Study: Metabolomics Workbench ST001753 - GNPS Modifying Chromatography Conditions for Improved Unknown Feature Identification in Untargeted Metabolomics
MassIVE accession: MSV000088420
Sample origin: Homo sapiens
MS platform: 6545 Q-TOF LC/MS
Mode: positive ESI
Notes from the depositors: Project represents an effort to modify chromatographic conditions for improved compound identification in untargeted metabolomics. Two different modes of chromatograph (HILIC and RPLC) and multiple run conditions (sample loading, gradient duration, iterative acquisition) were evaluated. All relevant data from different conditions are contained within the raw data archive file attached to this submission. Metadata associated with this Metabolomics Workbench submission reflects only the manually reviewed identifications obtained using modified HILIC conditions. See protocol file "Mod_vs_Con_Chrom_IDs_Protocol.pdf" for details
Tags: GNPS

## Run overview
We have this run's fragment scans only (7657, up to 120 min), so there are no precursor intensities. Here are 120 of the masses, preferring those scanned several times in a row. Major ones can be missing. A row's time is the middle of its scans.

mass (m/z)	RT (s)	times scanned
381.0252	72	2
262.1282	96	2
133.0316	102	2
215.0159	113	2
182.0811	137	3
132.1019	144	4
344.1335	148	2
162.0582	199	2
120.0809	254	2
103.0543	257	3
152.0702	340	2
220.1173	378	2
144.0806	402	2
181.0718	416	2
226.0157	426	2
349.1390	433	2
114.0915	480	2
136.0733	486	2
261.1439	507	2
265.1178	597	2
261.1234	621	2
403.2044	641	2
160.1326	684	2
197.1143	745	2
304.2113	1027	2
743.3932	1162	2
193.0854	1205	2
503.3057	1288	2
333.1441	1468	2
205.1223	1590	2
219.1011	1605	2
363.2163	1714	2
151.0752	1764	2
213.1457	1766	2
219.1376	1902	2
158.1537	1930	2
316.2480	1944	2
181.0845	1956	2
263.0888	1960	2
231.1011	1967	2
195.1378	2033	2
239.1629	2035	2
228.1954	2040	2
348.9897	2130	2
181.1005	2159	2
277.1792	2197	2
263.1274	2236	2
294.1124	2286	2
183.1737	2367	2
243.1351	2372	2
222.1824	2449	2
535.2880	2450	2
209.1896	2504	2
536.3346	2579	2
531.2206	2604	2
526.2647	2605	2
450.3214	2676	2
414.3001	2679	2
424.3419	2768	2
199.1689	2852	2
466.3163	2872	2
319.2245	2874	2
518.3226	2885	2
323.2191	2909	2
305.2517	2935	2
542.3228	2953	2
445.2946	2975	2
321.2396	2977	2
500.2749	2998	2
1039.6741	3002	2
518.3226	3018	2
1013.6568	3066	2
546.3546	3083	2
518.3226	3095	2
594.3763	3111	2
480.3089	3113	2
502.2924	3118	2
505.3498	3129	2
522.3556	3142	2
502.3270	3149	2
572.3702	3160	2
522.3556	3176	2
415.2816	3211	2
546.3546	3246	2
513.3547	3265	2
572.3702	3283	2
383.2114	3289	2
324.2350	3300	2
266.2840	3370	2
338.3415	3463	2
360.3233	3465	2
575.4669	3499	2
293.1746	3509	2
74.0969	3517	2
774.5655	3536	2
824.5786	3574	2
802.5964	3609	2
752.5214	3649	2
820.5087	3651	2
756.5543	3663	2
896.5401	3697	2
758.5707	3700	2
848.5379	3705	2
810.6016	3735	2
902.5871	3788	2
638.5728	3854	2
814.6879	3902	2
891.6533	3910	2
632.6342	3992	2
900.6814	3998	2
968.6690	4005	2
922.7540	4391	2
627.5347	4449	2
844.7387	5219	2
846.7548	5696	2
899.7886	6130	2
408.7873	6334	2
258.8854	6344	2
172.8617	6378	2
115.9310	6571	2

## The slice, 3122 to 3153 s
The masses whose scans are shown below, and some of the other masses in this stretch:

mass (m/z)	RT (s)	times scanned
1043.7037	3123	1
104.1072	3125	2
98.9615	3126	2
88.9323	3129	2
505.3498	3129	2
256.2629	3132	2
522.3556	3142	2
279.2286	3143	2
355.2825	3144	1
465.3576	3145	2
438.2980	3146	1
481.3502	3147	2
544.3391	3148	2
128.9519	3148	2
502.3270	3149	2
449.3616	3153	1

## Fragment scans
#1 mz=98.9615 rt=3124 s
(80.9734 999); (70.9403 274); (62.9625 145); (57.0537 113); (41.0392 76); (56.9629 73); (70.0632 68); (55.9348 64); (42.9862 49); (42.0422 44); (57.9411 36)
Reads as inorganic or metal-containing ion. Estimated probability 0.80.

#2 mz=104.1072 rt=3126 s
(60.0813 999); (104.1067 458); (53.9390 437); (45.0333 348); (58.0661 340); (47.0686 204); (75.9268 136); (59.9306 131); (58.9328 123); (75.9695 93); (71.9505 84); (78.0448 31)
Ion formula probably C5H14NO+. May be an in-source fragment.

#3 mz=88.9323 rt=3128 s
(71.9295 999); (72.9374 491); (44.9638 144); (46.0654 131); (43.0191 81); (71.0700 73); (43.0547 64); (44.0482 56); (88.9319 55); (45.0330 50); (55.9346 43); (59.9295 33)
Reads as inorganic or metal-containing ion. Estimated probability 0.80.

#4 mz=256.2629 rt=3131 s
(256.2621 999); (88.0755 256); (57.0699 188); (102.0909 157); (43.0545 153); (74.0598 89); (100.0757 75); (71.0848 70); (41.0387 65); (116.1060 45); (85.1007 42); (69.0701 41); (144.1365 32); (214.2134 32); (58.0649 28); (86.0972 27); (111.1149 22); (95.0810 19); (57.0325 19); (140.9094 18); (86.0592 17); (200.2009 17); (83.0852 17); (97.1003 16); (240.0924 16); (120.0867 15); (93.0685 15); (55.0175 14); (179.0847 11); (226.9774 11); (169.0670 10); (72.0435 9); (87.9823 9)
Level 3: C16H33NO | [M+H]+ | Palmitamide or isomer | CCCCCCCCCCCCCCCC(N)=O Lipid shorthand: FA 16:0 amide. Branching and double-bond position are not determined by this spectrum.
Assigned peaks: 57.0699 C4H9+; 69.0701 C5H9+; 71.0848 C5H11+; 74.0598 C3H8NO+; 83.0852 C6H11+; 85.1007 C6H13+; 86.0592 C4H8NO+; 88.0755 C4H10NO+; 97.1003 C7H13+; 100.0757 C5H10NO+; 102.0909 C5H12NO+; 116.1060 C6H14NO+; 256.2621 C16H34NO+ precursor

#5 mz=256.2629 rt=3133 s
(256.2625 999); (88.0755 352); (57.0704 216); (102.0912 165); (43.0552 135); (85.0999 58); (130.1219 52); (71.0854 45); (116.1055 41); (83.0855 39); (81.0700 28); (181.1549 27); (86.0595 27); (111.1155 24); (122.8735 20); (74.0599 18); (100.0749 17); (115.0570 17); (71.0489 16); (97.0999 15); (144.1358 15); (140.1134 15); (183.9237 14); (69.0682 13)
Likely Palmitamide, CCCCCCCCCCCCCCCC(N)=O or a close isomer (C16H33NO, [M+H]+). Estimated probability 0.85. Likely class: Fatty Acyls.
Assigned peaks: 57.0704 C4H9+; 71.0489 C4H7O+; 71.0854 C5H11+; 74.0599 C3H8NO+; 81.0700 C6H9+; 83.0855 C6H11+; 86.0595 C4H8NO+; 88.0755 C4H10NO+; 100.0749 C5H10NO+; 102.0912 C5H12NO+; 130.1219 C7H16NO+; 256.2625 C16H34NO+ precursor

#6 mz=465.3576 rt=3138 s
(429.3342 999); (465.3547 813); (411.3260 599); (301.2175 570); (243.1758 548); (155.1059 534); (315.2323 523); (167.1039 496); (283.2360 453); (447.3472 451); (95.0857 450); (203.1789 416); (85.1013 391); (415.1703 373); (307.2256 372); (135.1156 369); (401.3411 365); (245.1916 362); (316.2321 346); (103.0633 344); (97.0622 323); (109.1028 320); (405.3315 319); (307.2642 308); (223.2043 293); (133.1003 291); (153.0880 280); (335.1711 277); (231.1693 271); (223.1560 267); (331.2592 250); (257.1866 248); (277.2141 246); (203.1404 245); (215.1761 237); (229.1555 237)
Ion formula C28H49O5+; adduct and structure open.

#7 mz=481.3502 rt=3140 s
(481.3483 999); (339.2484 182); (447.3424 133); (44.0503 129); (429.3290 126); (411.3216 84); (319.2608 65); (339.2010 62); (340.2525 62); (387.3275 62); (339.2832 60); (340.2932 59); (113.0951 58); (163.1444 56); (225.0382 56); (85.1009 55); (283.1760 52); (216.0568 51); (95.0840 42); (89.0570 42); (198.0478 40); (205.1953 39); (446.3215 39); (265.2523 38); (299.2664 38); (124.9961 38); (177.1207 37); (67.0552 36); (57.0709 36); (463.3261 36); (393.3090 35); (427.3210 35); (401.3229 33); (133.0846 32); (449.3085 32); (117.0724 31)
Small ions: 85.1009 C6H13+, 44.0503 C2H6N+.

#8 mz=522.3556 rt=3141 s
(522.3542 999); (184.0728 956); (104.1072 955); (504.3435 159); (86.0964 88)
[M+H]+ of LPC 18:1, C26H52NO7P (rule-based lipid annotation).
Assigned peaks: 86.0964 C5H12N+; 104.1072 C5H14NO+; 184.0728 C5H15NO4P+; 504.3435 C26H51NO6P+ (H2O lost); 522.3542 C26H53NO7P+ precursor

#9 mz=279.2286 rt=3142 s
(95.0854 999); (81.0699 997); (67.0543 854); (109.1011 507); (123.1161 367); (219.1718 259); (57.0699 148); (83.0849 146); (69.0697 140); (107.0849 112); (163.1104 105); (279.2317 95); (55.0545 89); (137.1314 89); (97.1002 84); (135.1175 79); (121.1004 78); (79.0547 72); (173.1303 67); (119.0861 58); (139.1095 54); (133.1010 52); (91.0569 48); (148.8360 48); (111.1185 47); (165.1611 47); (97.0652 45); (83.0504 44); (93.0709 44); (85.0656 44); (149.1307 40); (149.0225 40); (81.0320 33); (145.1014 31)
A weak lead: FA 18:3, C18H30O2, [M+H]+. Estimated probability 0.51.
Assigned peaks: 55.0545 C4H7+; 57.0699 C4H9+; 67.0543 C5H7+; 69.0697 C5H9+; 79.0547 C6H7+; 81.0699 C6H9+; 83.0849 C6H11+; 85.0656 C5H9O+; 95.0854 C7H11+; 97.0652 C6H9O+; 97.1002 C7H13+; 107.0849 C8H11+; 109.1011 C8H13+; 119.0861 C9H11+; 121.1004 C9H13+; 123.1161 C9H15+; 133.1010 C10H13+; 135.1175 C10H15+; 137.1314 C10H17+; 163.1104 C11H15O+; 279.2317 C18H31O2+ precursor

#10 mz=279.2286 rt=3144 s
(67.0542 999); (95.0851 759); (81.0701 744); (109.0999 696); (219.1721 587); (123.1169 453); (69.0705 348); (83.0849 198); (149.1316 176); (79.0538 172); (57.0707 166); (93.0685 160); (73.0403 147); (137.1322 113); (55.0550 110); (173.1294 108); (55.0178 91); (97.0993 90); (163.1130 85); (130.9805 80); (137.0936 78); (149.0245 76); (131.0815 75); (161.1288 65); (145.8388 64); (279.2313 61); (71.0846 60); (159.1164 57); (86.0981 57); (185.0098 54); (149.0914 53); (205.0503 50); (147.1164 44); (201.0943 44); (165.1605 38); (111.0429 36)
Small ions: 149.0914 C5H13N2O3+, 83.0849 C6H11+, 79.0538 C6H7+, 73.0403 C2H5N2O+, 71.0846 C5H11+, 69.0705 C5H9+, 67.0542 C5H7+, 57.0707 C4H9+, 55.0550 C4H7+, 55.0178 C3H3O+.

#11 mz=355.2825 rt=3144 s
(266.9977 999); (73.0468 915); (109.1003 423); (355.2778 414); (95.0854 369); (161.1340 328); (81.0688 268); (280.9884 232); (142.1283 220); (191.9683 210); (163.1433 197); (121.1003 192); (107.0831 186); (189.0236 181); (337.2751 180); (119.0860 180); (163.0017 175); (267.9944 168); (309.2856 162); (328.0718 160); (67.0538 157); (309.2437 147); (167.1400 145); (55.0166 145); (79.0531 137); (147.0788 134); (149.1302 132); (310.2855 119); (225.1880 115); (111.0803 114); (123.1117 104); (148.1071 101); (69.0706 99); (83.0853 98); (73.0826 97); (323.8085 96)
Ion formula probably C21H39O4+. Some main peaks are unassigned, so the spectrum may be mixed.

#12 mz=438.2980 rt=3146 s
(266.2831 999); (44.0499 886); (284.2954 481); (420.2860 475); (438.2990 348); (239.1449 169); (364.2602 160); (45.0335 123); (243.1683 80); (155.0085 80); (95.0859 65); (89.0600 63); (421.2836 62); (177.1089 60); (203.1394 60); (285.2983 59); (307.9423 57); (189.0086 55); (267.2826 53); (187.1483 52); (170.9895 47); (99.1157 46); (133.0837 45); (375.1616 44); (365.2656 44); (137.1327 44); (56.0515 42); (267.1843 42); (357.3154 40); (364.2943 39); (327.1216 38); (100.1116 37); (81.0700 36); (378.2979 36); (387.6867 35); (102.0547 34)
Probably LPE O-16:1, C21H44NO6P, as [M+H]+. Estimated probability 0.71.
Assigned peaks: 44.0499 C2H6N+; 45.0335 C2H5O+; 95.0859 C7H11+; 99.1157 C7H15+; 137.1327 C10H17+; 187.1483 C14H19+; 266.2831 C18H36N+; 284.2954 C18H38NO+; 364.2602 C18H39NO4P+ (C3H6O2 lost); 420.2860 C21H43NO5P+ (H2O lost); 438.2990 C21H45NO6P+ precursor

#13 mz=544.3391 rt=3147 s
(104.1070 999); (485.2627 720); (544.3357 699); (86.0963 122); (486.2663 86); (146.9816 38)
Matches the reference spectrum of LPC 18:1: C26H52NO7P, ion [M+Na]+.
Assigned peaks: 86.0963 C5H12N+; 104.1070 C5H14NO+; 146.9816 C2H5NaO4P+; 485.2627 C23H43NaO7P+ (C3H9N lost); 544.3357 C26H52NNaO7P+ precursor

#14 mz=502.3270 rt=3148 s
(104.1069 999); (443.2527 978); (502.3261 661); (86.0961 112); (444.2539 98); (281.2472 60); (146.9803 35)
Likely formula C24H50NO6P ([M+Na]+, ion C24H50NNaO6P+). Estimated probability 0.99.
Assigned peaks: 86.0961 C5H12N+; 104.1069 C5H14NO+; 281.2472 C18H33O2+; 443.2527 C21H41NaO6P+ (C3H9N lost); 502.3261 C24H50NNaO6P+ precursor

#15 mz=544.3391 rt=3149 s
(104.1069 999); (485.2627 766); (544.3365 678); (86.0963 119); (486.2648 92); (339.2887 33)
[M+Na]+ of LPC 18:1, C26H52NO7P; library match, given at the level the spectrum supports. Double-bond position and branching are not determined.
Assigned peaks: 86.0963 C5H12N+; 104.1069 C5H14NO+; 339.2887 C21H39O3+; 485.2627 C23H43NaO7P+ (C3H9N lost); 544.3365 C26H52NNaO7P+ precursor

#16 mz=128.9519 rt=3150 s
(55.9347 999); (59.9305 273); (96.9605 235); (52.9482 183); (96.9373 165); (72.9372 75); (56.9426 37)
Reads as inorganic or metal-containing ion. Estimated probability 0.80.

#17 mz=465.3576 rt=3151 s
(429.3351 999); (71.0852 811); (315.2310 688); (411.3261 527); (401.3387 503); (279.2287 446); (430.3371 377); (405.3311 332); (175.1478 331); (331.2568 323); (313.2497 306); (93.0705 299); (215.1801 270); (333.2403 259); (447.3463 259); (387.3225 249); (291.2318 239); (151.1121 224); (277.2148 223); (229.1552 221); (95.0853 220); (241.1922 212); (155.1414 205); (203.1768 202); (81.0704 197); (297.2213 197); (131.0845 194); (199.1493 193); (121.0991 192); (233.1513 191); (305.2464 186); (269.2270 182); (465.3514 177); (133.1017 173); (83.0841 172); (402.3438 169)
Ion formula C28H49O5+; adduct and structure open. Estimated probability 0.96.
Candidates for C28H48O5 [M+H]+, with the chance of each: 34% Castasterone, CC(C)C(C)C(O)C(O)C(C)C1CCC2C3CC(=O)C4CC(O)C(O)CC4(C)C3CCC12C; 3% CC(C)C(C)CCC(C)C1CCC2C3CC(O)C4(O)CC(O)CC(=O)C4(C)C3C(O)CC12C; 63% not listed
Assigned peaks: 71.0852 C5H11+; 81.0704 C6H9+; 93.0705 C7H9+; 95.0853 C7H11+; 131.0845 C10H11+; 133.1017 C10H13+; 151.1121 C10H15O+; 175.1478 C13H19+; 215.1801 C16H23+; 277.2148 C18H29O2+; 291.2318 C19H31O2+; 305.2464 C20H33O2+; 333.2403 C21H33O3+; 401.3387 C27H45O2+ (CH2O2 + H2O lost); 411.3261 C28H43O2+ (3 H2O lost); 429.3351 C28H45O3+ (2 H2O lost); 447.3463 C28H47O4+ (H2O lost); 465.3514 C28H49O5+ precursor

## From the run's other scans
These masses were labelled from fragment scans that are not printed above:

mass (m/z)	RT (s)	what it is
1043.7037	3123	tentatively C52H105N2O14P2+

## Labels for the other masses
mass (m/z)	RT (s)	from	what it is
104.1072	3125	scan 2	tentatively C5H14NO+
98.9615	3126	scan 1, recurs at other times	probably an inorganic or metal-containing ion (perhaps background, or a peak's tail)
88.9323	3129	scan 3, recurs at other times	probably an inorganic or metal-containing ion (perhaps background, or a peak's tail)
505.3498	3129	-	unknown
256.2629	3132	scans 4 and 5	likely Palmitamide or an isomer, C16H33NO [M+H]+, usually a lab contaminant
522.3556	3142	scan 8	LPC 18:1, C26H52NO7P [M+H]+
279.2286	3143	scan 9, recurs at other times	tentatively FA 18:3, C18H30O2 [M+H]+ (perhaps background, or a peak's tail)
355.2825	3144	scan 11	tentatively C21H39O4+ (the spectrum may be mixed)
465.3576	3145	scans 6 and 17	probably C28H49O5+
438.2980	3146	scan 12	likely LPE O-16:1, C21H44NO6P [M+H]+
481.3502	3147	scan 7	unknown
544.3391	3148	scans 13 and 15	putatively LPC 18:1, C26H52NO7P [M+Na]+
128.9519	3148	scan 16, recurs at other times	probably an inorganic or metal-containing ion (perhaps background, or a peak's tail)
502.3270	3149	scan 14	probably C24H50NO6P [M+Na]+
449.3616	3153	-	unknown